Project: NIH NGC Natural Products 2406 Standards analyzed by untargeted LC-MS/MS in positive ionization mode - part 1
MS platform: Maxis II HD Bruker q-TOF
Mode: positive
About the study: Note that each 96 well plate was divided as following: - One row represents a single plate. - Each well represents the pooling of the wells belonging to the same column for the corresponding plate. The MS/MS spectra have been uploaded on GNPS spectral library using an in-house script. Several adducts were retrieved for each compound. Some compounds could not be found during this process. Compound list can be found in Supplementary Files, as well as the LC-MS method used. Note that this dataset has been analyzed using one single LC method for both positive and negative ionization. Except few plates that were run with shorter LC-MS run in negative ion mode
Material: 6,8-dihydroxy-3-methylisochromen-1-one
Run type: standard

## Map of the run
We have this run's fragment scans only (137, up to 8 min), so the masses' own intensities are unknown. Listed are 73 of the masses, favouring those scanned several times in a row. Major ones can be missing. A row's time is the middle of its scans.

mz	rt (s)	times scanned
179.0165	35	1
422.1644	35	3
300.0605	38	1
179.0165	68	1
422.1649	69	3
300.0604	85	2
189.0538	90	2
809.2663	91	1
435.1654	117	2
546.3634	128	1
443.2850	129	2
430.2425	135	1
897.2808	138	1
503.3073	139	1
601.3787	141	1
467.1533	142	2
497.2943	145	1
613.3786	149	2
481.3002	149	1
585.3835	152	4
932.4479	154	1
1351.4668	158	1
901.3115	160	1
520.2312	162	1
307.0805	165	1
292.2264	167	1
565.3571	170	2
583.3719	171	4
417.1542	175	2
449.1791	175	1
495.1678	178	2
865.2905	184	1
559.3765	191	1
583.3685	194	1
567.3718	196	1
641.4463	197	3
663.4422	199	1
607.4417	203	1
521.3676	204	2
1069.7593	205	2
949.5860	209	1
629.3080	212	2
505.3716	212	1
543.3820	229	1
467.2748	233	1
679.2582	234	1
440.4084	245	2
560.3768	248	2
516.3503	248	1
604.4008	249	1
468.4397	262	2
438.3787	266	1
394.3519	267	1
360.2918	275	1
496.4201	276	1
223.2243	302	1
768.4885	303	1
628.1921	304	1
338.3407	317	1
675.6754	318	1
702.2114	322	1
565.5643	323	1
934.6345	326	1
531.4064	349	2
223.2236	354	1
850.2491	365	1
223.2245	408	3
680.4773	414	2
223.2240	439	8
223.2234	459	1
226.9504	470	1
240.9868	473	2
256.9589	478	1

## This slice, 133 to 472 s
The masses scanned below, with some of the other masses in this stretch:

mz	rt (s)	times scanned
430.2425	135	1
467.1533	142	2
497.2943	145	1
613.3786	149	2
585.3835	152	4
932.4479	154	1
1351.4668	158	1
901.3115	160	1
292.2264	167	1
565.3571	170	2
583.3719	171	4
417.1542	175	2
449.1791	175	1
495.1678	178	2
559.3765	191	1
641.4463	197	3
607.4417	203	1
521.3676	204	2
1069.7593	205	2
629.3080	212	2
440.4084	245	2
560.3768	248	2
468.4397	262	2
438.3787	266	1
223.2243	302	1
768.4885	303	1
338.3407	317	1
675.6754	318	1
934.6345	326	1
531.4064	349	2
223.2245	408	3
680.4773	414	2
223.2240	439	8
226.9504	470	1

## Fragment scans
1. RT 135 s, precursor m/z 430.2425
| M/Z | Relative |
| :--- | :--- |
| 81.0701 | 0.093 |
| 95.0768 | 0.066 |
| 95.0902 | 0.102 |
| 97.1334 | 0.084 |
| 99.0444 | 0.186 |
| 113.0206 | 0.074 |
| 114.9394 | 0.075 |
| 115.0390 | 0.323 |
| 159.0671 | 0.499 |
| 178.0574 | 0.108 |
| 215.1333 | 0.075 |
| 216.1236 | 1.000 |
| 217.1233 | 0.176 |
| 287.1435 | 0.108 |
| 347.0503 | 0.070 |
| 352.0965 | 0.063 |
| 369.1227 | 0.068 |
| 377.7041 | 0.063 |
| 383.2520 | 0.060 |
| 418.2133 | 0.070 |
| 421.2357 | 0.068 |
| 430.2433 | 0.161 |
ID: [M+H]+ of C21H35NO8, probably COC(=O)CCC(=O)OCCN1C(C)(C)CC(OC(=O)CCC(=O)OC)CC1(C)C. This scan alone may not settle the call.
Fragment ions: 81.0701 C6H9+ | 99.0444 C5H7O2+ | 115.0390 C5H7O3+ (piece *C(=O)CCC(=O)OC) | 216.1236 C10H18NO4+ | 217.1233 C14H17O2+ | 430.2433 precursor
Ranked candidates for C21H35NO8 [M+H]+: COC(=O)CCC(=O)OCCN1C(C)(C)CC(OC(=O)CCC(=O)OC)CC1(C)C: 0.72 | not listed: 0.28

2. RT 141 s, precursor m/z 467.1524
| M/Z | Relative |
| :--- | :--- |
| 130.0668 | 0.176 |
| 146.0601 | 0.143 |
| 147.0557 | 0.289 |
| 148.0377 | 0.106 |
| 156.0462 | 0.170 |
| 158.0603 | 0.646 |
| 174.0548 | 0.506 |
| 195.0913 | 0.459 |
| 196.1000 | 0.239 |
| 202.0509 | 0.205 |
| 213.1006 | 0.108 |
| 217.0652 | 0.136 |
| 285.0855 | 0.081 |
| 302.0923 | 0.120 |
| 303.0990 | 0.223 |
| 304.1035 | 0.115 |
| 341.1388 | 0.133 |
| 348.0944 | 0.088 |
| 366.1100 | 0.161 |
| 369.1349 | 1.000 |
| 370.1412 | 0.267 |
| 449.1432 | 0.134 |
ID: Ion formula C22H27O11+; adduct and structure open. This scan alone may not settle the call. Some main peaks are unassigned, so the spectrum may be mixed.

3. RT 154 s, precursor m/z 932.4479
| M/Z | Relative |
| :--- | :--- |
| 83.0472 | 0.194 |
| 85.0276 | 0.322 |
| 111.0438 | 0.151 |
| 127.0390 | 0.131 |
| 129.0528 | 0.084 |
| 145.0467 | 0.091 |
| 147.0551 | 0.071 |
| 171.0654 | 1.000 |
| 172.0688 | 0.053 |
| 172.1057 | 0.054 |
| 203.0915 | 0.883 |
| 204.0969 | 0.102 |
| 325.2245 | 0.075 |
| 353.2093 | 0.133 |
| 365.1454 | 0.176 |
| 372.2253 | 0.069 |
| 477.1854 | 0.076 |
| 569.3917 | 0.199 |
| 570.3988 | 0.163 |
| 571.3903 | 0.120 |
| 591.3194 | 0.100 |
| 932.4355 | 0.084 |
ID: [M+NH4]+ of C44H66O20; a weak lead is Acetylthevetin A, COC1C(OC2OC(COC3OC(CO)C(O)C(O)C3O)C(O)C(O)C2O)C(C)OC(OC2CCC3(C=O)C(CCC4C3CCC3(C)C(C5=CC(=O)OC5)CCC43O)C2)C1OC(C)=O or something close to it.
Fragment ions: 85.0276 C4H5O2+ | 111.0438 C6H7O2+ | 127.0390 C6H7O3+ | 129.0528 C6H9O3+ | 171.0654 C8H11O4+ | 203.0915 C9H15O5+ | 353.2093 C23H29O3+ | 365.1454 C15H25O10+ | 372.2253 C15H34NO9+ | 569.3917 C28H57O11+ | 570.3988 C31H56NO8+
Ranked candidates for C44H66O20 [M+NH4]+: Acetylthevetin A, COC1C(OC2OC(COC3OC(CO)C(O)C(O)C3O)C(O)C(O)C2O)C(C)OC(OC2CCC3(C=O)C(CCC4C3CCC3(C)C(C5=CC(=O)OC5)CCC43O)C2)C1OC(C)=O: 0.25 | COC1C(OC2OC(COC3OC(CO)C(O)C(O)C3O)C(O)C(O)C2O)C(C)OC(OC2CCC3(C)C(C2)CC2OC24C3CCC2(C)C(C3=CC(=O)OC3)CCC24O)C1OC(C)=O: 0.10 | COC1C(OC2OC(CO)C(OC3OC(CO)C(O)C(O)C3O)C(O)C2O)C(C)OC(OC2CCC3(C=O)C(CCC4C3CCC3(C)C(C5=CC(=O)OC5)CCC43O)C2)C1OC(C)=O (in silico): 0.10 | not listed: 0.55

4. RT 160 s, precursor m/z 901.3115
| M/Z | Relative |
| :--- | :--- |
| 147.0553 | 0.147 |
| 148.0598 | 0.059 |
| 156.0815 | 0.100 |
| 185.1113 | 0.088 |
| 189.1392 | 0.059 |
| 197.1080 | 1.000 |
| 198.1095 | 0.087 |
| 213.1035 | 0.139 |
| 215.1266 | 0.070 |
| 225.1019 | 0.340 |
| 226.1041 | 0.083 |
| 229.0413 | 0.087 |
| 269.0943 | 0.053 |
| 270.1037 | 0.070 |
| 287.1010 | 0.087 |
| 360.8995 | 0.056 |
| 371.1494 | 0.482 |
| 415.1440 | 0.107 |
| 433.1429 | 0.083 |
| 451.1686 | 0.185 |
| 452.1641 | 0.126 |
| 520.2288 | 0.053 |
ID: [2M+H]+ of C23H22N4O6; best candidate, uncertain: CC1(C)C(=O)N2c3ccccc3C(O)(CC(C(=O)O)n3cnc4ccccc4c3=O)C2N1O. This ion alone may not settle the call.
Fragment ions: 147.0553 C8H7N2O+ | 156.0815 C11H10N+ | 189.1392 C12H17N2+ | 197.1080 C13H13N2+ | 225.1019 C14H13N2O+

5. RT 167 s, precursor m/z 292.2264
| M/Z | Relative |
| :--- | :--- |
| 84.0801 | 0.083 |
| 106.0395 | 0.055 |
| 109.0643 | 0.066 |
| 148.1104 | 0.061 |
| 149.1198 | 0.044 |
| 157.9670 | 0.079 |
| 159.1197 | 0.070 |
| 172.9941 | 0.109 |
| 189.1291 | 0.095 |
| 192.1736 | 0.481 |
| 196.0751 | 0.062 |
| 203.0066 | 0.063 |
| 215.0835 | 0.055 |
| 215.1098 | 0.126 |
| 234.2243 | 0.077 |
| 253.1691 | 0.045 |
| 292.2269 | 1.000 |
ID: Ion formula probably C18H30NO2+. This scan alone may not settle the call.
Fragment ions: 84.0801 C5H10N+ | 109.0643 C7H9O+ (loss of C11H21NO) | 148.1104 C10H14N+ (loss of C8H16O2) | 189.1291 C13H17O+ (loss of C5H13NO) | 192.1736 C13H22N+ (loss of C5H8O2) | 234.2243 C16H28N+ (loss of C2H2O2) | 292.2269 precursor

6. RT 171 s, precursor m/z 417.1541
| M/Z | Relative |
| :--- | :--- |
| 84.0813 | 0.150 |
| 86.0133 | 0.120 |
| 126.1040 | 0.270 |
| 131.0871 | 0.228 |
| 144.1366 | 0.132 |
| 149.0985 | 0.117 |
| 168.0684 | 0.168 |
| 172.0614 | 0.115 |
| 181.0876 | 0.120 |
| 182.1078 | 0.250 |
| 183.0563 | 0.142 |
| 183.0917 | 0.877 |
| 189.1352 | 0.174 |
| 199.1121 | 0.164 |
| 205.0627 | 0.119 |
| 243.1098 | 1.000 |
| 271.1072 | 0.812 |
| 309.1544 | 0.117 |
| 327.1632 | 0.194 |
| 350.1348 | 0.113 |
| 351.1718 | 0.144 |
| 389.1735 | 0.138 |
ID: Ion formula probably C23H21N4O4+.
Fragment ions: 84.0813 C5H10N+ | 131.0871 C10H11+ | 172.0614 C7H10NO4+ | 181.0876 C10H13O3+ | 183.0563 C11H7N2O+ | 183.0917 C12H11N2+ | 199.1121 C14H15O+ | 271.1072 C15H15N2O3+ (loss of C8H6N2O) | 327.1632 C21H19N4+ (loss of C2H2O4) | 350.1348 C21H20NO4+ (loss of C2HN3)

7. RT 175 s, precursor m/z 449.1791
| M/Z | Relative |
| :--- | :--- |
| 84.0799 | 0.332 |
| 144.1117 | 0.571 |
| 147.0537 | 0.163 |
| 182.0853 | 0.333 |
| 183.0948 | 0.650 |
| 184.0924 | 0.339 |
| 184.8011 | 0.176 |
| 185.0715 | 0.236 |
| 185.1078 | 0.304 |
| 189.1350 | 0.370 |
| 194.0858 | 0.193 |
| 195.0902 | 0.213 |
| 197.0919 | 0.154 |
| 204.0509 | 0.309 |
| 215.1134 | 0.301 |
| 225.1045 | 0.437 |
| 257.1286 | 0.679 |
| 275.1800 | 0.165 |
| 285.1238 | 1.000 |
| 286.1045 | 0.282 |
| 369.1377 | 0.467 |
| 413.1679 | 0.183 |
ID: Likely formula C24H24N4O5 ([M+H]+, ion C24H25N4O5+).
Fragment ions: 84.0799 C5H10N+ | 144.1117 C6H14N3O+ | 147.0537 C8H7N2O+ | 184.0924 C4H14N3O5+ | 185.0715 C11H9N2O+ | 185.1078 C12H13N2+ | 195.0902 C13H11N2+ | 197.0919 C9H13N2O3+ | 215.1134 C8H15N4O3+ | 225.1045 C14H13N2O+ | 257.1286 C15H17N2O2+ (loss of C9H8N2O3) | 275.1800 C21H23+ (loss of C3H2N4O5) | 285.1238 C16H17N2O3+ (loss of C8H8N2O2) | 286.1045 C16H16NO4+ (loss of C8H9N3O) | 369.1377 C22H17N4O2+
Ranked candidates for C24H24N4O5 [M+H]+: Tryptoquivaline P, COC(=O)C(CC1(O)c2ccccc2N2C(=O)C(C)(C)NC21)n1cnc2ccccc2c1=O: 0.39 | not listed: 0.61

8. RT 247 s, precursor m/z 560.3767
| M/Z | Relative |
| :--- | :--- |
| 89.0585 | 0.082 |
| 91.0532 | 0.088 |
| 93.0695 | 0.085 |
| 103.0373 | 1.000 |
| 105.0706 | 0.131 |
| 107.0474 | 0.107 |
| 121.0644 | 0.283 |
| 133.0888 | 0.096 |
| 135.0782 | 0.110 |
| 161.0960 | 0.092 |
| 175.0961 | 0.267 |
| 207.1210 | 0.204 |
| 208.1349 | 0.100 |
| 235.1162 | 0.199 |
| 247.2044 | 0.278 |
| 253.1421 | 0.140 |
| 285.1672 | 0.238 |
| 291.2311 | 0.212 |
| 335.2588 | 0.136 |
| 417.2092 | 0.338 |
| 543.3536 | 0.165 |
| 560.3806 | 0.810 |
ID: [M+NH4]+ of C29H50O9; a weak lead is CCCCCCCCCc1ccc(OCCOCCOCCOCCOCCOCCOCC(=O)O)cc1 or something close to it. This scan alone may not settle the call.
Fragment ions: 89.0585 C4H9O2+ | 91.0532 C7H7+ | 93.0695 C7H9+ | 103.0373 C4H7O3+ | 105.0706 C8H9+ | 107.0474 C7H7O+ | 121.0644 C8H9O+ | 161.0960 C11H13O+ | 175.0961 C8H15O4+ | 207.1210 C9H19O5+ | 208.1349 C12H18NO2+ | 235.1162 C10H19O6+ | 247.2044 C17H27O+ | 253.1421 C14H21O4+ | 291.2311 C19H31O2+ | 335.2588 C21H35O3+ | 417.2092 C20H33O9+ (loss of C9H21N) | 543.3536 C29H51O9+ (loss of NH3) | 560.3806 precursor
Ranked candidates for C29H50O9 [M+NH4]+: CCCCCCCCCc1ccc(OCCOCCOCCOCCOCCOCCOCC(=O)O)cc1: 0.21 | CCC(C)CCC(CC)c1ccc(OCCOCCOCCOCCOCCOCCOCC(=O)O)cc1: 0.08 | not listed: 0.71

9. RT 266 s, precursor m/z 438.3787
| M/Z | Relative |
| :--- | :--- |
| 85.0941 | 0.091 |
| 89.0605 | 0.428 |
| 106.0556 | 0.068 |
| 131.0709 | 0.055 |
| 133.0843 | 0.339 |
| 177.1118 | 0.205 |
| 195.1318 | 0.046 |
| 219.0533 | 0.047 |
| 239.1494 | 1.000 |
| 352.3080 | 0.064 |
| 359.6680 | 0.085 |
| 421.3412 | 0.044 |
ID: Likely formula C23H48O6 ([M+NH4]+, ion C23H52NO6+). Likely class: Organooxygen compounds.
Fragment ions: 131.0709 C6H11O3+ | 239.1494 C10H23O6+ (loss of C13H29N)
Ranked candidates for C23H48O6 [M+NH4]+: 2-[2-[2-[2-(2-tridecoxyethoxy)ethoxy]ethoxy]ethoxy]ethanol, CCCCCCCCCCCCCOCCOCCOCCOCCOCCO: 0.15 | CCCCCCCCCCCC(C)OCCOCCOCCOCCOCCO (in silico): 0.05 | not listed: 0.80

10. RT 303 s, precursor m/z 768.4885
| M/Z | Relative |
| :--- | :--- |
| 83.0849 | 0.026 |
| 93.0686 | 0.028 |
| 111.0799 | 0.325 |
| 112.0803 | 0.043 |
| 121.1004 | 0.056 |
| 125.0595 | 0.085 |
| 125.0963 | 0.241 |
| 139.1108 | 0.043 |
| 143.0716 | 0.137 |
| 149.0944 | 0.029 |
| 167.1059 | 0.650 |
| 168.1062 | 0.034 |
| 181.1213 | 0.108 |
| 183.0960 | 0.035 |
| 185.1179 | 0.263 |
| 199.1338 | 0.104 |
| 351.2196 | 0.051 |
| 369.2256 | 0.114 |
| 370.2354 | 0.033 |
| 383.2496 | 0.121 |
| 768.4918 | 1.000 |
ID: [M+NH4]+ of C41H66O12, probably Monactin, CCC1CC2CCC(O2)C(C)C(=O)OC(C)CC2CCC(O2)C(C)C(=O)OC(C)CC2CCC(O2)C(C)C(=O)OC(C)CC2CCC(O2)C(C)C(=O)O1. Likely class: Macrolides and analogues.
Fragment ions: 83.0849 C6H11+ | 93.0686 C7H9+ | 111.0799 C7H11O+ | 121.1004 C9H13+ | 125.0595 C7H9O2+ | 125.0963 C8H13O+ | 139.1108 C9H15O+ | 143.0716 C7H11O3+ | 149.0944 C10H13O+ | 167.1059 C10H15O2+ | 181.1213 C11H17O2+ | 185.1179 C10H17O3+ | 199.1338 C11H19O3+ | 370.2354 C23H32NO3+ | 768.4918 precursor
Ranked candidates for C41H66O12 [M+NH4]+: Monactin, CCC1CC2CCC(O2)C(C)C(=O)OC(C)CC2CCC(O2)C(C)C(=O)OC(C)CC2CCC(O2)C(C)C(=O)OC(C)CC2CCC(O2)C(C)C(=O)O1: 0.89 | not listed: 0.11

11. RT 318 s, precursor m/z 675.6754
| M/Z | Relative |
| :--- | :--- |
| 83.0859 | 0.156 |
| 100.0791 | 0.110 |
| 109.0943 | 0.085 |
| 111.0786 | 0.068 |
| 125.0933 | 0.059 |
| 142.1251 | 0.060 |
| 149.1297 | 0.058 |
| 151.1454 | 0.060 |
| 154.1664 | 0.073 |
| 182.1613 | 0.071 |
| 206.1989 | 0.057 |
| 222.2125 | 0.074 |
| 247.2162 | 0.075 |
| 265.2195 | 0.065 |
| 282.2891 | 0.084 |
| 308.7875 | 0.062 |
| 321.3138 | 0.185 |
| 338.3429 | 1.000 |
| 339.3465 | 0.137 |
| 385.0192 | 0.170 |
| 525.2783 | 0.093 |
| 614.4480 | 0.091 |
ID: Probably FA 22:1 amide, C22H43NO, as [2M+H]+. This ion alone may not settle the call.
Fragment ions: 83.0859 C6H11+ | 111.0786 C7H11O+ | 149.1297 C6H17N2O2+ | 247.2162 C16H27N2+ | 321.3138 C22H41O+ | 338.3429 C22H44NO+

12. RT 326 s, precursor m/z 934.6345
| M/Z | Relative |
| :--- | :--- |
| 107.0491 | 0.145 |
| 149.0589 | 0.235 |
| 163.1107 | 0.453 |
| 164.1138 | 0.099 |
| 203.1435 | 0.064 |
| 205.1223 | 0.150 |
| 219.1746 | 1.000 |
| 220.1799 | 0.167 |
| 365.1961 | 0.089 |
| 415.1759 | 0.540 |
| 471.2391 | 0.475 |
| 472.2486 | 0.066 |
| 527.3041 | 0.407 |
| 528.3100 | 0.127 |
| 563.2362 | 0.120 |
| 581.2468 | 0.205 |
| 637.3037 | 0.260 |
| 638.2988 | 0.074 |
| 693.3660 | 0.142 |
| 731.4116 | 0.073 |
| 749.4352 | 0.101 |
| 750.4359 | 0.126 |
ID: [M+NH4]+ of C56H84O10, probably CC(C)(C)c1cc(CCC(=O)OCC(CO)(COC(=O)CCc2cc(C(C)(C)C)c(O)c(C(C)(C)C)c2)COC(=O)CCc2cc(C(C)(C)C)c(O)c(C(C)(C)C)c2)cc(C(C)(C)C)c1O.
Fragment ions: 107.0491 C7H7O+ hydroxybenzyl | 149.0589 C9H9O2+ | 163.1107 C11H15O+ | 203.1435 C14H19O+ | 205.1223 C13H17O2+ | 219.1746 C15H23O+ (piece *Cc1cc(C(C)(C)C)c(O)c(C(C)(C)C)c1) | 365.1961 C20H29O6+ | 415.1759 C23H27O7+ | 471.2391 C27H35O7+ | 527.3041 C31H43O7+ | 637.3037 C36H45O10+ | 638.2988 C35H44NO10+ | 693.3660 C40H53O10+
Ranked candidates for C56H84O10 [M+NH4]+: CC(C)(C)c1cc(CCC(=O)OCC(CO)(COC(=O)CCc2cc(C(C)(C)C)c(O)c(C(C)(C)C)c2)COC(=O)CCc2cc(C(C)(C)C)c(O)c(C(C)(C)C)c2)cc(C(C)(C)C)c1O: 0.72 | not listed: 0.28

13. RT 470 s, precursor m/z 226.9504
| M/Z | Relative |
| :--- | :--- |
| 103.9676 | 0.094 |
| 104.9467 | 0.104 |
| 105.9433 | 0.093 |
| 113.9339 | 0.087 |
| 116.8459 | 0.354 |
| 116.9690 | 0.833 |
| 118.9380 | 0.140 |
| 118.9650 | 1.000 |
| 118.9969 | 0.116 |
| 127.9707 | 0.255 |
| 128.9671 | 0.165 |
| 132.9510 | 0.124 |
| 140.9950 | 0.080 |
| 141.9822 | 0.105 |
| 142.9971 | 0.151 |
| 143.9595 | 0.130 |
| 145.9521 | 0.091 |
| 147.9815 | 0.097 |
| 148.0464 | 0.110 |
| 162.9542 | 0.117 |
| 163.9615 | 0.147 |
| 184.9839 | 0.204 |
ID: Reads as salt cluster ion. This scan alone may not settle the call.

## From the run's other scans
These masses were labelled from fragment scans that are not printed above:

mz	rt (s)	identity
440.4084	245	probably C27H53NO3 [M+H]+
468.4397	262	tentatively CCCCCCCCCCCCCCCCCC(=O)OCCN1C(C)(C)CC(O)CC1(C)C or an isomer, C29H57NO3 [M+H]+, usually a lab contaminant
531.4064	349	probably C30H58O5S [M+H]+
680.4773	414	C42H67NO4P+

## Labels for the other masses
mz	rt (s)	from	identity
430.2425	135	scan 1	likely COC(=O)CCC(=O)OCCN1C(C)(C)CC(OC(=O)CCC(=O)OC)CC1(C)C, C21H35NO8 [M+H]+, usually a lab contaminant
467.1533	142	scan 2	probably C22H27O11+ (the spectrum may be mixed)
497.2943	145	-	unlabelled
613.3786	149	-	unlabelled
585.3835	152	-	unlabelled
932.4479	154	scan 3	tentatively Acetylthevetin A or an isomer, C44H66O20 [M+NH4]+
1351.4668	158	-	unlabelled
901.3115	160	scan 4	tentatively CC1(C)C(=O)N2c3ccccc3C(O)(CC(C(=O)O)n3cnc4ccccc4c3=O)C2N1O, C23H22N4O6 [2M+H]+
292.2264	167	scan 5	tentatively C18H30NO2+
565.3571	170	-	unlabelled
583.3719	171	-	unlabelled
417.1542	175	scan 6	tentatively C23H21N4O4+
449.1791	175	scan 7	probably C24H24N4O5 [M+H]+
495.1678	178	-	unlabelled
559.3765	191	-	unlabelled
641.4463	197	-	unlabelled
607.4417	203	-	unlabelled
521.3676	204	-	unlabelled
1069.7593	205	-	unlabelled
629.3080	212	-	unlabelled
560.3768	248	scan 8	tentatively CCCCCCCCCc1ccc(OCCOCCOCCOCCOCCOCCOCC(=O)O)cc1 or an isomer, C29H50O9 [M+NH4]+, usually a lab contaminant
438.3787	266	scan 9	probably C23H48O6 [M+NH4]+
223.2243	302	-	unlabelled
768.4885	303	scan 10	likely Monactin, C41H66O12 [M+NH4]+
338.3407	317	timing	probably [M+H]+ of the molecule that gives 675.6754 (likely FA 22:1 amide), usually a lab contaminant
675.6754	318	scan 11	likely FA 22:1 amide, C22H43NO [2M+H]+, usually a lab contaminant
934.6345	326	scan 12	likely CC(C)(C)c1cc(CCC(=O)OCC(CO)(COC(=O)CCc2cc(C(C)(C)C)c(O)c(C(C)(C)C)c2)COC(=O)CCc2cc(C(C)(C)C)c(O)c(C(C)(C)C)c2)cc(C(C)(C)C)c1O, C56H84O10 [M+NH4]+, usually a lab contaminant
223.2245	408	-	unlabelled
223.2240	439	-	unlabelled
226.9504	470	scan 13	probably a salt cluster ion

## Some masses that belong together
- At 318 s, 2 masses probably come from one molecule, likely FA 22:1 amide (C22H43NO), usually a lab contaminant: 675.6754 [2M+H]+ and 338.3407 [M+H]+.